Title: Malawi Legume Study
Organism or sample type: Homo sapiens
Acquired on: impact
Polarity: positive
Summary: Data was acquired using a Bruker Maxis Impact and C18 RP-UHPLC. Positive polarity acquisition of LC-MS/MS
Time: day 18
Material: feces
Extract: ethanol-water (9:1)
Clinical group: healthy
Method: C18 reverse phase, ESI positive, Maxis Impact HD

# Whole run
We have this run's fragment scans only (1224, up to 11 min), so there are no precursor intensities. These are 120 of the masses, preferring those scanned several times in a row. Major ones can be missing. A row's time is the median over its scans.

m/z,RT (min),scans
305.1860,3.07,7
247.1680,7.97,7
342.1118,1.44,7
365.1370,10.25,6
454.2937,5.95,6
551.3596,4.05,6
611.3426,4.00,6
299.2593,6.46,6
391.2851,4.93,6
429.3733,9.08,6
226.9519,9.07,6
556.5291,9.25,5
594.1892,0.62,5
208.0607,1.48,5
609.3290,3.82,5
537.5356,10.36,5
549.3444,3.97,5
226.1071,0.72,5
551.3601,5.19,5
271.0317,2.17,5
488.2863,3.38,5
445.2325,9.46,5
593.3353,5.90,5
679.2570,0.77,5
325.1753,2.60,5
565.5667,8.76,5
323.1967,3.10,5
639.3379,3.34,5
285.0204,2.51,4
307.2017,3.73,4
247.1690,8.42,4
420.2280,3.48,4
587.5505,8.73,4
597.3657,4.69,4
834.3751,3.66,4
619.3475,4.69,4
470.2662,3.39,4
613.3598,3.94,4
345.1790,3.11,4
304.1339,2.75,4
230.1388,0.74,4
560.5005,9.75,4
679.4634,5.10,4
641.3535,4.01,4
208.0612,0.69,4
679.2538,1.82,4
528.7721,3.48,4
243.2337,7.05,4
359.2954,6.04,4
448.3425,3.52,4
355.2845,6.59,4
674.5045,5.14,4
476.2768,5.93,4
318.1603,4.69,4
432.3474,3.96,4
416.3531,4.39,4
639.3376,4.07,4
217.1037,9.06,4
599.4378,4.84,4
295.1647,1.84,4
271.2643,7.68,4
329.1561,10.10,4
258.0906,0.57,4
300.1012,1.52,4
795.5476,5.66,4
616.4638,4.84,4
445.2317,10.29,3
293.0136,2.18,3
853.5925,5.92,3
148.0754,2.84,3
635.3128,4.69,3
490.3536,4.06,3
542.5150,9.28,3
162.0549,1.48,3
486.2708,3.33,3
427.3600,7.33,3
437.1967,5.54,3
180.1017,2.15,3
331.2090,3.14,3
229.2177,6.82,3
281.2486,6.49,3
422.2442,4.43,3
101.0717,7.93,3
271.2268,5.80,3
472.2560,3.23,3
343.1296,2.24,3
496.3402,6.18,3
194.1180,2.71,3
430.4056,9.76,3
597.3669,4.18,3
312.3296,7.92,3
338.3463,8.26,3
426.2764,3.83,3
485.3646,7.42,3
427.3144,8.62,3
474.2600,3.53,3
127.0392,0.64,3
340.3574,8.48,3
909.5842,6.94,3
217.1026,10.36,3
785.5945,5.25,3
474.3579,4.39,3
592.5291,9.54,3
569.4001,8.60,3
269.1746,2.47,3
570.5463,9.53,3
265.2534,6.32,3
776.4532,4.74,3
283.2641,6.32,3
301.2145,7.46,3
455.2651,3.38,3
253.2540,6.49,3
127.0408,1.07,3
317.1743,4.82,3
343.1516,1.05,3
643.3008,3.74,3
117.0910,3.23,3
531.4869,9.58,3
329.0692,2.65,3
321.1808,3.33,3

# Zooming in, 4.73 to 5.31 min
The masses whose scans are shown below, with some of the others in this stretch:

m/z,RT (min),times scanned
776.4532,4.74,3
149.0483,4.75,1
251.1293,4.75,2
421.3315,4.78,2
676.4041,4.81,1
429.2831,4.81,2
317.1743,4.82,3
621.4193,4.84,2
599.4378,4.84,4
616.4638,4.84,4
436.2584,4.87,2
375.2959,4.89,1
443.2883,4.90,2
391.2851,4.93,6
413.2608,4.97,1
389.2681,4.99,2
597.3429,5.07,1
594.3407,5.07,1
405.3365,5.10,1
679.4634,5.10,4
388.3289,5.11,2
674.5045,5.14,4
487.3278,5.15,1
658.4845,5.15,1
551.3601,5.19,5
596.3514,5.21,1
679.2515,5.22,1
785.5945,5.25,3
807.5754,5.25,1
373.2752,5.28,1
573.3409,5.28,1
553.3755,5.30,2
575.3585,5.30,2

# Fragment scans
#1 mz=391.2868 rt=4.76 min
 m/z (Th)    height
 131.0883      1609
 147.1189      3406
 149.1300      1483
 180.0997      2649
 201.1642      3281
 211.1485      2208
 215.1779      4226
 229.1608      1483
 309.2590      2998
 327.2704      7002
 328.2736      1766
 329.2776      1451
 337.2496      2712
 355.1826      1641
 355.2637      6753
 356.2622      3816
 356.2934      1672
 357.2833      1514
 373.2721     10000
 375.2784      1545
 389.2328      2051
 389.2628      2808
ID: Tentative composition C24H39O4+.

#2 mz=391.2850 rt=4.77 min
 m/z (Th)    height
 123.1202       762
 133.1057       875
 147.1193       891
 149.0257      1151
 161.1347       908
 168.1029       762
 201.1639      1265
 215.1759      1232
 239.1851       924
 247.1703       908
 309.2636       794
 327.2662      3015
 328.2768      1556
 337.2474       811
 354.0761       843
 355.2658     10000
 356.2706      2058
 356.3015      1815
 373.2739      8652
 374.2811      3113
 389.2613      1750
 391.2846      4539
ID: Likely formula C24H38O4 ([M+H]+, ion C24H39O4+).
Peaks:
201.1639: C15H21+
247.1703: C16H23O2+
327.2662: C23H35O+
355.2658: C24H35O2+
373.2739: C24H37O3+
391.2846: C24H39O4+ (precursor)

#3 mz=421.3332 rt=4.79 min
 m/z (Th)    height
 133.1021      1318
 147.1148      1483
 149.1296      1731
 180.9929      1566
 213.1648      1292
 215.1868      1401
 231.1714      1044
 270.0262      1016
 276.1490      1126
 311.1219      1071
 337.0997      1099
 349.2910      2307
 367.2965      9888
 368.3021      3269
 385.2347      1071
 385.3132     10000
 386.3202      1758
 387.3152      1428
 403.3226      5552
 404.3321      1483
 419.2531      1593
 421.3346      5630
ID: Likely formula C26H44O4 ([M+H]+, ion C26H45O4+).

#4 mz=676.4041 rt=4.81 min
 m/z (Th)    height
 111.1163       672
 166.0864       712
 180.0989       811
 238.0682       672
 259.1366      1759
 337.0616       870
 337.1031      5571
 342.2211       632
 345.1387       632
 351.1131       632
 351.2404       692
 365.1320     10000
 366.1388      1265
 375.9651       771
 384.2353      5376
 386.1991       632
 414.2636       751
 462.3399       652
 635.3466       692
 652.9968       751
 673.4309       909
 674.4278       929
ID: Tentative formulas, best first: C37H58NO10+, score 0.09. Low-mass fragments fit 111.1163 C8H15+.

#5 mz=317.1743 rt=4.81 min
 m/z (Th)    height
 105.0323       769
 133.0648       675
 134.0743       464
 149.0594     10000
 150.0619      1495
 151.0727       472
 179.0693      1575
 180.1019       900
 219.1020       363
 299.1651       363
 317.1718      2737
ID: Tentative composition C19H25O4+.
Peaks:
105.0323: C7H5O+
133.0648: C9H9O+
149.0594: C9H9O2+
179.0693: C10H11O3+
317.1718: C19H25O4+ (precursor)

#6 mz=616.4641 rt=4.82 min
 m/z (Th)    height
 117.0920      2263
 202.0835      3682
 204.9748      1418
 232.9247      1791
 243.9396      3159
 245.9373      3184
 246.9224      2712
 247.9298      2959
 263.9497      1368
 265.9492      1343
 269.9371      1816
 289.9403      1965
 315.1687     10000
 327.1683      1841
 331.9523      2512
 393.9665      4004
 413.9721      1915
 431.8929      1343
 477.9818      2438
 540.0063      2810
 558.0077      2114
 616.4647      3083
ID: Composition C30H66NO11+; not identified further. A better scan would help confirm this. Much of the strong signal is not assigned to this ion.

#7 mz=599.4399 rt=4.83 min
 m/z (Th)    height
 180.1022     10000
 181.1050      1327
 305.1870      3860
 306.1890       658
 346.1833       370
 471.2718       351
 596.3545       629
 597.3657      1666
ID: Composition C30H63O11+; not identified further. A better scan would help confirm this. Much of the strong signal is not assigned to this ion.

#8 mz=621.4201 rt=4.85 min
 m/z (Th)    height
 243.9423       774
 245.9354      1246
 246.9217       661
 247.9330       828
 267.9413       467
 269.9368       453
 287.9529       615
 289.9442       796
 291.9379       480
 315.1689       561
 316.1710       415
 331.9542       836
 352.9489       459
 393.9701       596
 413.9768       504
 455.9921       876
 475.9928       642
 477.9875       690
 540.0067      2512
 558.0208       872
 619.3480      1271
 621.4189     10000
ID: Composition C30H62NaO11+; not identified further. Another ion of the same compound would help confirm this.

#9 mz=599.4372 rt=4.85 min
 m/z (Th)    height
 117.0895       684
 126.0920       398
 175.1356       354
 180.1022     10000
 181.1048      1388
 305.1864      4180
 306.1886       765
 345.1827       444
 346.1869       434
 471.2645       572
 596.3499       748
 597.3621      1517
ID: Composition C30H63O11+; not identified further. A better scan would help confirm this. Much of the strong signal is not assigned to this ion.

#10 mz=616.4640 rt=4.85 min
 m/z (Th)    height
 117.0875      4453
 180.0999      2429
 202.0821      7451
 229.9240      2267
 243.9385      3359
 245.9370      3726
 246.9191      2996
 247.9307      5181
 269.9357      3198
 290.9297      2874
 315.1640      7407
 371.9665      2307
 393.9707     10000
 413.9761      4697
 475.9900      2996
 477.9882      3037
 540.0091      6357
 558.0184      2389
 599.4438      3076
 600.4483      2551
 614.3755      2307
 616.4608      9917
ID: Composition C30H66NO11+; not identified further. A better scan would help confirm this. Much of the strong signal is not assigned to this ion.

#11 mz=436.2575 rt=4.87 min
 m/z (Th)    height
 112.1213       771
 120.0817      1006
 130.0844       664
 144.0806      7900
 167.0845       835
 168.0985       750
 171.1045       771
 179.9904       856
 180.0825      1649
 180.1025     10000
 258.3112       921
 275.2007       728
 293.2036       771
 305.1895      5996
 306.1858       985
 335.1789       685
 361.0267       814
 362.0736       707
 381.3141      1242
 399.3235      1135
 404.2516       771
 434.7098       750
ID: Low-mass fragments fit 144.0806 C10H10N+, 120.0817 C8H10N+.

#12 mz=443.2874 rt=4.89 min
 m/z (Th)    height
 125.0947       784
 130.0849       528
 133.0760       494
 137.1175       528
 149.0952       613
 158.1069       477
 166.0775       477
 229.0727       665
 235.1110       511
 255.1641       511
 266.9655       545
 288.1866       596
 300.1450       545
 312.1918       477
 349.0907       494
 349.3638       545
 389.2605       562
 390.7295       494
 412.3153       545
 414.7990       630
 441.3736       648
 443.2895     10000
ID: Tentative composition C24H40N2NaO4+. Another ion of the same compound would help confirm this.

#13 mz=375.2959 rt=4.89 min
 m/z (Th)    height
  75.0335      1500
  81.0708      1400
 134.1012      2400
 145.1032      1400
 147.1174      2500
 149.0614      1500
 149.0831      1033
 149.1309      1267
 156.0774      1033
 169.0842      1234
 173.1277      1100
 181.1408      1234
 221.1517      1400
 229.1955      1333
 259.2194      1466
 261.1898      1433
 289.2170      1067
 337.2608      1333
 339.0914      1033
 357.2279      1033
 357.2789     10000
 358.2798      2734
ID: Low-mass fragments fit 147.1174 C11H15+, 81.0708 C6H9+.

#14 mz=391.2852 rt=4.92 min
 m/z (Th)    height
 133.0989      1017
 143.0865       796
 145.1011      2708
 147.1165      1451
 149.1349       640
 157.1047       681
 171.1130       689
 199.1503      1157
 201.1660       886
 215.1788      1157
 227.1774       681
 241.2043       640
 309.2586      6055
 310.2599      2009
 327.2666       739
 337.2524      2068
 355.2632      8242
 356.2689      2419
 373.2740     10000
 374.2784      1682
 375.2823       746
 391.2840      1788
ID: [M+H]+ of C24H38O4. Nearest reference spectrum 12-Ketolithocholic acid, CC(CCC(=O)O)C1CCC2C3CCC4CC(O)CCC4(C)C3CC(=O)C12C; the fit is partial, so an isomer is as likely.
Peaks:
145.1011: C11H13+
215.1788: C16H23+
309.2586: C23H33+
327.2666: C23H35O+
337.2524: C24H33O+
355.2632: C24H35O2+
373.2740: C24H37O3+
391.2840: C24H39O4+ (precursor)

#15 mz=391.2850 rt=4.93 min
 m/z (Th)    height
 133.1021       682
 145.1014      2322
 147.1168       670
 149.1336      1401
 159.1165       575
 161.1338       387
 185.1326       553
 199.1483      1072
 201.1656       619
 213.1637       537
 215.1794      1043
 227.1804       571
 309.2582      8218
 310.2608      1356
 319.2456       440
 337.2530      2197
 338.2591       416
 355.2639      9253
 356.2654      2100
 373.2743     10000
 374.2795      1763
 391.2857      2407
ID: [M+H]+ of C24H38O4. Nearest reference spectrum 12-Ketolithocholic acid, CC(CCC(=O)O)C1CCC2C3CCC4CC(O)CCC4(C)C3CC(=O)C12C; the fit is partial, so an isomer is as likely.
Peaks:
145.1014: C11H13+
149.1336: C11H17+
161.1338: C12H17+
199.1483: C15H19+
213.1637: C16H21+
215.1794: C16H23+
227.1804: C17H23+
309.2582: C23H33+
337.2530: C24H33O+
355.2639: C24H35O2+
373.2743: C24H37O3+
391.2857: C24H39O4+ (precursor)

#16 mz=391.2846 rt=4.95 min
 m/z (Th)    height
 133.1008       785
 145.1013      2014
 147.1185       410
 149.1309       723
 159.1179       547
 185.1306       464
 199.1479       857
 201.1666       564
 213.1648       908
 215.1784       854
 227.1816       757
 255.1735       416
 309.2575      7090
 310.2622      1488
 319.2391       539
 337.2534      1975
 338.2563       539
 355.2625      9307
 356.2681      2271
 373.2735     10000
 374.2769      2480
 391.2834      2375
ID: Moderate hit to 12-Ketolithocholic acid, CC(CCC(=O)O)C1CCC2C3CCC4CC(O)CCC4(C)C3CC(=O)C12C; C24H38O4 as [M+H]+. The formula is firmer than the structure.
Peaks:
145.1013: C11H13+
199.1479: C15H19+
213.1648: C16H21+
215.1784: C16H23+
309.2575: C23H33+
337.2534: C24H33O+
355.2625: C24H35O2+
373.2735: C24H37O3+
391.2834: C24H39O4+ (precursor)

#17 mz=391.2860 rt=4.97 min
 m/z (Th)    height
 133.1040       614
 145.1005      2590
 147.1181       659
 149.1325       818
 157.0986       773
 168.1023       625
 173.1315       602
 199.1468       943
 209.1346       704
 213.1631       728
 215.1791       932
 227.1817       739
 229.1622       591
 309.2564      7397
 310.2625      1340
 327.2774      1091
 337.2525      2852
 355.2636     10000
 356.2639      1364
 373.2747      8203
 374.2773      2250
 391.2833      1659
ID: Formula C24H38O4, ion [M+H]+. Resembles 12-Ketolithocholic acid (CC(CCC(=O)O)C1CCC2C3CCC4CC(O)CCC4(C)C3CC(=O)C12C) but not peak for peak; possibly an isomer.
Peaks:
145.1005: C11H13+
149.1325: C11H17+
199.1468: C15H19+
213.1631: C16H21+
215.1791: C16H23+
309.2564: C23H33+
337.2525: C24H33O+
355.2636: C24H35O2+
373.2747: C24H37O3+
391.2833: C24H39O4+ (precursor)

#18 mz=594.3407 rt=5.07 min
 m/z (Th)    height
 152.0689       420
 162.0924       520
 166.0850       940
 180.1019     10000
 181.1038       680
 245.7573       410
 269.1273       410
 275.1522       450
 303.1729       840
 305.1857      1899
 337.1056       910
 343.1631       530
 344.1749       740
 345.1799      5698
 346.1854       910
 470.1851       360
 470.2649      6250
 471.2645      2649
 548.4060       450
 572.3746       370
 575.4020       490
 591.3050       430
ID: Tentative formulas, best first: C28H53NO10P+, score 0.16.

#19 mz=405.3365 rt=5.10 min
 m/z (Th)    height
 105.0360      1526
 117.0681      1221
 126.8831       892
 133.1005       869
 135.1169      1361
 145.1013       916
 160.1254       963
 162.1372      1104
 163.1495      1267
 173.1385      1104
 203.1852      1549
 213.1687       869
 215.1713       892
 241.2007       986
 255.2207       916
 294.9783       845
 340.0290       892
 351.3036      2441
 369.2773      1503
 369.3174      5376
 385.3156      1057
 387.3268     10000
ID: Likely formula C26H44O3 ([M+H]+, ion C26H45O3+).
Peaks:
133.1005: C10H13+
135.1169: C10H15+
145.1013: C11H13+
163.1495: C12H19+
351.3036: C26H39+
369.3174: C26H41O+
387.3268: C26H43O2+
Structure candidates for C26H44O3 [M+H]+, most likely first:
CC(C)CCCC(C)C1CCC2C3CCC(=O)C(C)(CCC(=O)O)C3CCC12C, p=0.20
CC(CCCC(C)(C)O)C1CCC2C(=CC=C3CC(O)CC(O)C3)CCCC21C, p=0.13
Dihomolithocholic acid, CC(CCCCC(=O)O)C1CCC2C3CCC4CC(O)CCC4(C)C3CCC12C, p=0.08
CC(O)CCCC(C)C1CCC2C(=CC=C3CC(O)C(C)C(O)C3)CCCC21C, p=0.06
none of these, p=0.53

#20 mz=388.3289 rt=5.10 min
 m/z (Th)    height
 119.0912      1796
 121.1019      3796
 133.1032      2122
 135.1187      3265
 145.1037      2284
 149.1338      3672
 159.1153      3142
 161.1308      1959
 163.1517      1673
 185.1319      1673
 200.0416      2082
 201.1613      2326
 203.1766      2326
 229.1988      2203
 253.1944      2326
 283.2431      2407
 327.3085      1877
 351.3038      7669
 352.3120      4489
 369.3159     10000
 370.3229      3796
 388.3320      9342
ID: Low-mass fragments fit 149.1338 C11H17+, 121.1019 C9H13+.

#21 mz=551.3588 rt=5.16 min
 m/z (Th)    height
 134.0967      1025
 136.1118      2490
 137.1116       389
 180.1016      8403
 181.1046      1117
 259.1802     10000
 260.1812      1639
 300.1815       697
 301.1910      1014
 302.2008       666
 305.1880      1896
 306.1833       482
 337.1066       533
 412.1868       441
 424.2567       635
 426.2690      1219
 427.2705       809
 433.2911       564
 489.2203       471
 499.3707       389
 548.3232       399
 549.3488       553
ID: Low-mass fragments fit 136.1118 C9H14N+, 134.0967 C9H12N+.

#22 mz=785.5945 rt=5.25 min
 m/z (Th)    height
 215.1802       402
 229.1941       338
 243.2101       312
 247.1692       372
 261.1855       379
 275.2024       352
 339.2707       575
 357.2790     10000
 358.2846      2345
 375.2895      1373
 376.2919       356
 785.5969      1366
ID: Composition C48H81O8+; not identified further.
Peaks:
215.1802: C16H23+
339.2707: C24H35O+
357.2790: C24H37O2+
375.2895: C24H39O3+
785.5969: C48H81O8+ (precursor)

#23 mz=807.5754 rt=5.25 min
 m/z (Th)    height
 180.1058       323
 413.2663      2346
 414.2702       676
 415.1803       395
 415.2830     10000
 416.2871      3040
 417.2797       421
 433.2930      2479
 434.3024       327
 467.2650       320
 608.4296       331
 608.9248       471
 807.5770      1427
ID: Composition C48H80NaO8+; not identified further.

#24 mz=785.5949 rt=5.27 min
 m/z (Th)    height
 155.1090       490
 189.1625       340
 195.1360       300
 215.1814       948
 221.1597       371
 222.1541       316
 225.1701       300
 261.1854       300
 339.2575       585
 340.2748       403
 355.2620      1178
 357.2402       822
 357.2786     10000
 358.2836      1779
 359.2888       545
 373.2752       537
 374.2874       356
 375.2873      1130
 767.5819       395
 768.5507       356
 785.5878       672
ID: Composition C48H81O8+; not identified further.
Peaks:
355.2620: C24H35O2+
357.2402: C23H33O3+
357.2786: C24H37O2+
373.2752: C24H37O3+
375.2873: C24H39O3+
785.5878: C48H81O8+ (precursor)
Structure candidates for C24H40O4 [2M+H]+, most likely first:
Isodeoxycholic acid, CC(CCC(=O)O)C1CCC2C3C(O)CC4CCCCC4(C)C3CC(O)C12C, p=0.16
Deoxycholic acid, CC(CCC(=O)O)C1CCC2C3CCC4CC(O)CCC4(C)C3CC(O)C12C, p=0.10
ChenoDeoxyCholic acid, CC(CCC(=O)O)C1CCC2C3C(O)CC4CC(O)CCC4(C)C3CCC12C, p=0.09
1beta,3alpha-Dihydroxy-5beta-cholan-24-oic Acid, CC(CCC(=O)O)C1CCC2C3CCC4CC(O)CC(O)C4(C)C3CCC12C, p=0.09
CC(CCC(=O)O)C1CCC2C3CCC4CC(O)CCC4(C)C3C(O)CC12C, p=0.08
none of these, p=0.48

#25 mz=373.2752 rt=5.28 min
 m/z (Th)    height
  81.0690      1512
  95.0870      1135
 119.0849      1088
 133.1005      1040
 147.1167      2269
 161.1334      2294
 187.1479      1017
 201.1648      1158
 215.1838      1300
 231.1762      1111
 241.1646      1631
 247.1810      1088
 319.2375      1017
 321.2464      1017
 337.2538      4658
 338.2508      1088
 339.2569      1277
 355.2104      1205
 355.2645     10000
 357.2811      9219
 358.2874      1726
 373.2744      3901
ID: Composition C24H37O3+; not identified further.
Peaks:
81.0690: C6H9+
119.0849: C9H11+
133.1005: C10H13+
147.1167: C11H15+
161.1334: C12H17+
187.1479: C14H19+
201.1648: C15H21+
231.1762: C16H23O+
337.2538: C24H33O+
355.2645: C24H35O2+
373.2744: C24H37O3+ (precursor)

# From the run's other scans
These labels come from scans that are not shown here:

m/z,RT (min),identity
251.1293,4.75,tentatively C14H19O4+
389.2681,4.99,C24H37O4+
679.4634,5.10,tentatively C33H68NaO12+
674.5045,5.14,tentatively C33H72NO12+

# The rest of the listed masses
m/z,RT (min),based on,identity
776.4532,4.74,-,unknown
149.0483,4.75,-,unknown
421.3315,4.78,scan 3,probably C26H44O4 [M+H]+
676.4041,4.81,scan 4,unknown
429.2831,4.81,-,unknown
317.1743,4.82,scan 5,tentatively C19H25O4+
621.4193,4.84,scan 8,probably C30H62NaO11+
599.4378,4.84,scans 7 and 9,probably C30H63O11+ (the spectrum may be mixed)
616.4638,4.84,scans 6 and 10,probably C30H66NO11+ (the spectrum may be mixed)
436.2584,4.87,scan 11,unknown
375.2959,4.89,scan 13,unknown
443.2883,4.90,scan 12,tentatively C24H40N2NaO4+
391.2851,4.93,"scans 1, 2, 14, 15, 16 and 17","tentatively 12-Ketolithocholic acid or an isomer, C24H38O4 [M+H]+"
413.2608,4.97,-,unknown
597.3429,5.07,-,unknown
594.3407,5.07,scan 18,unknown
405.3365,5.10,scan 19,probably C26H44O3 [M+H]+
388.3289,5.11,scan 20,unknown
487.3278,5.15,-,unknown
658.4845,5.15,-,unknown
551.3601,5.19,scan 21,unknown
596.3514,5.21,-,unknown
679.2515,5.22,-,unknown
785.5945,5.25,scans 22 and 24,C48H81O8+
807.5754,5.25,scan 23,C48H80NaO8+
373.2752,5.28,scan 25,C24H37O3+
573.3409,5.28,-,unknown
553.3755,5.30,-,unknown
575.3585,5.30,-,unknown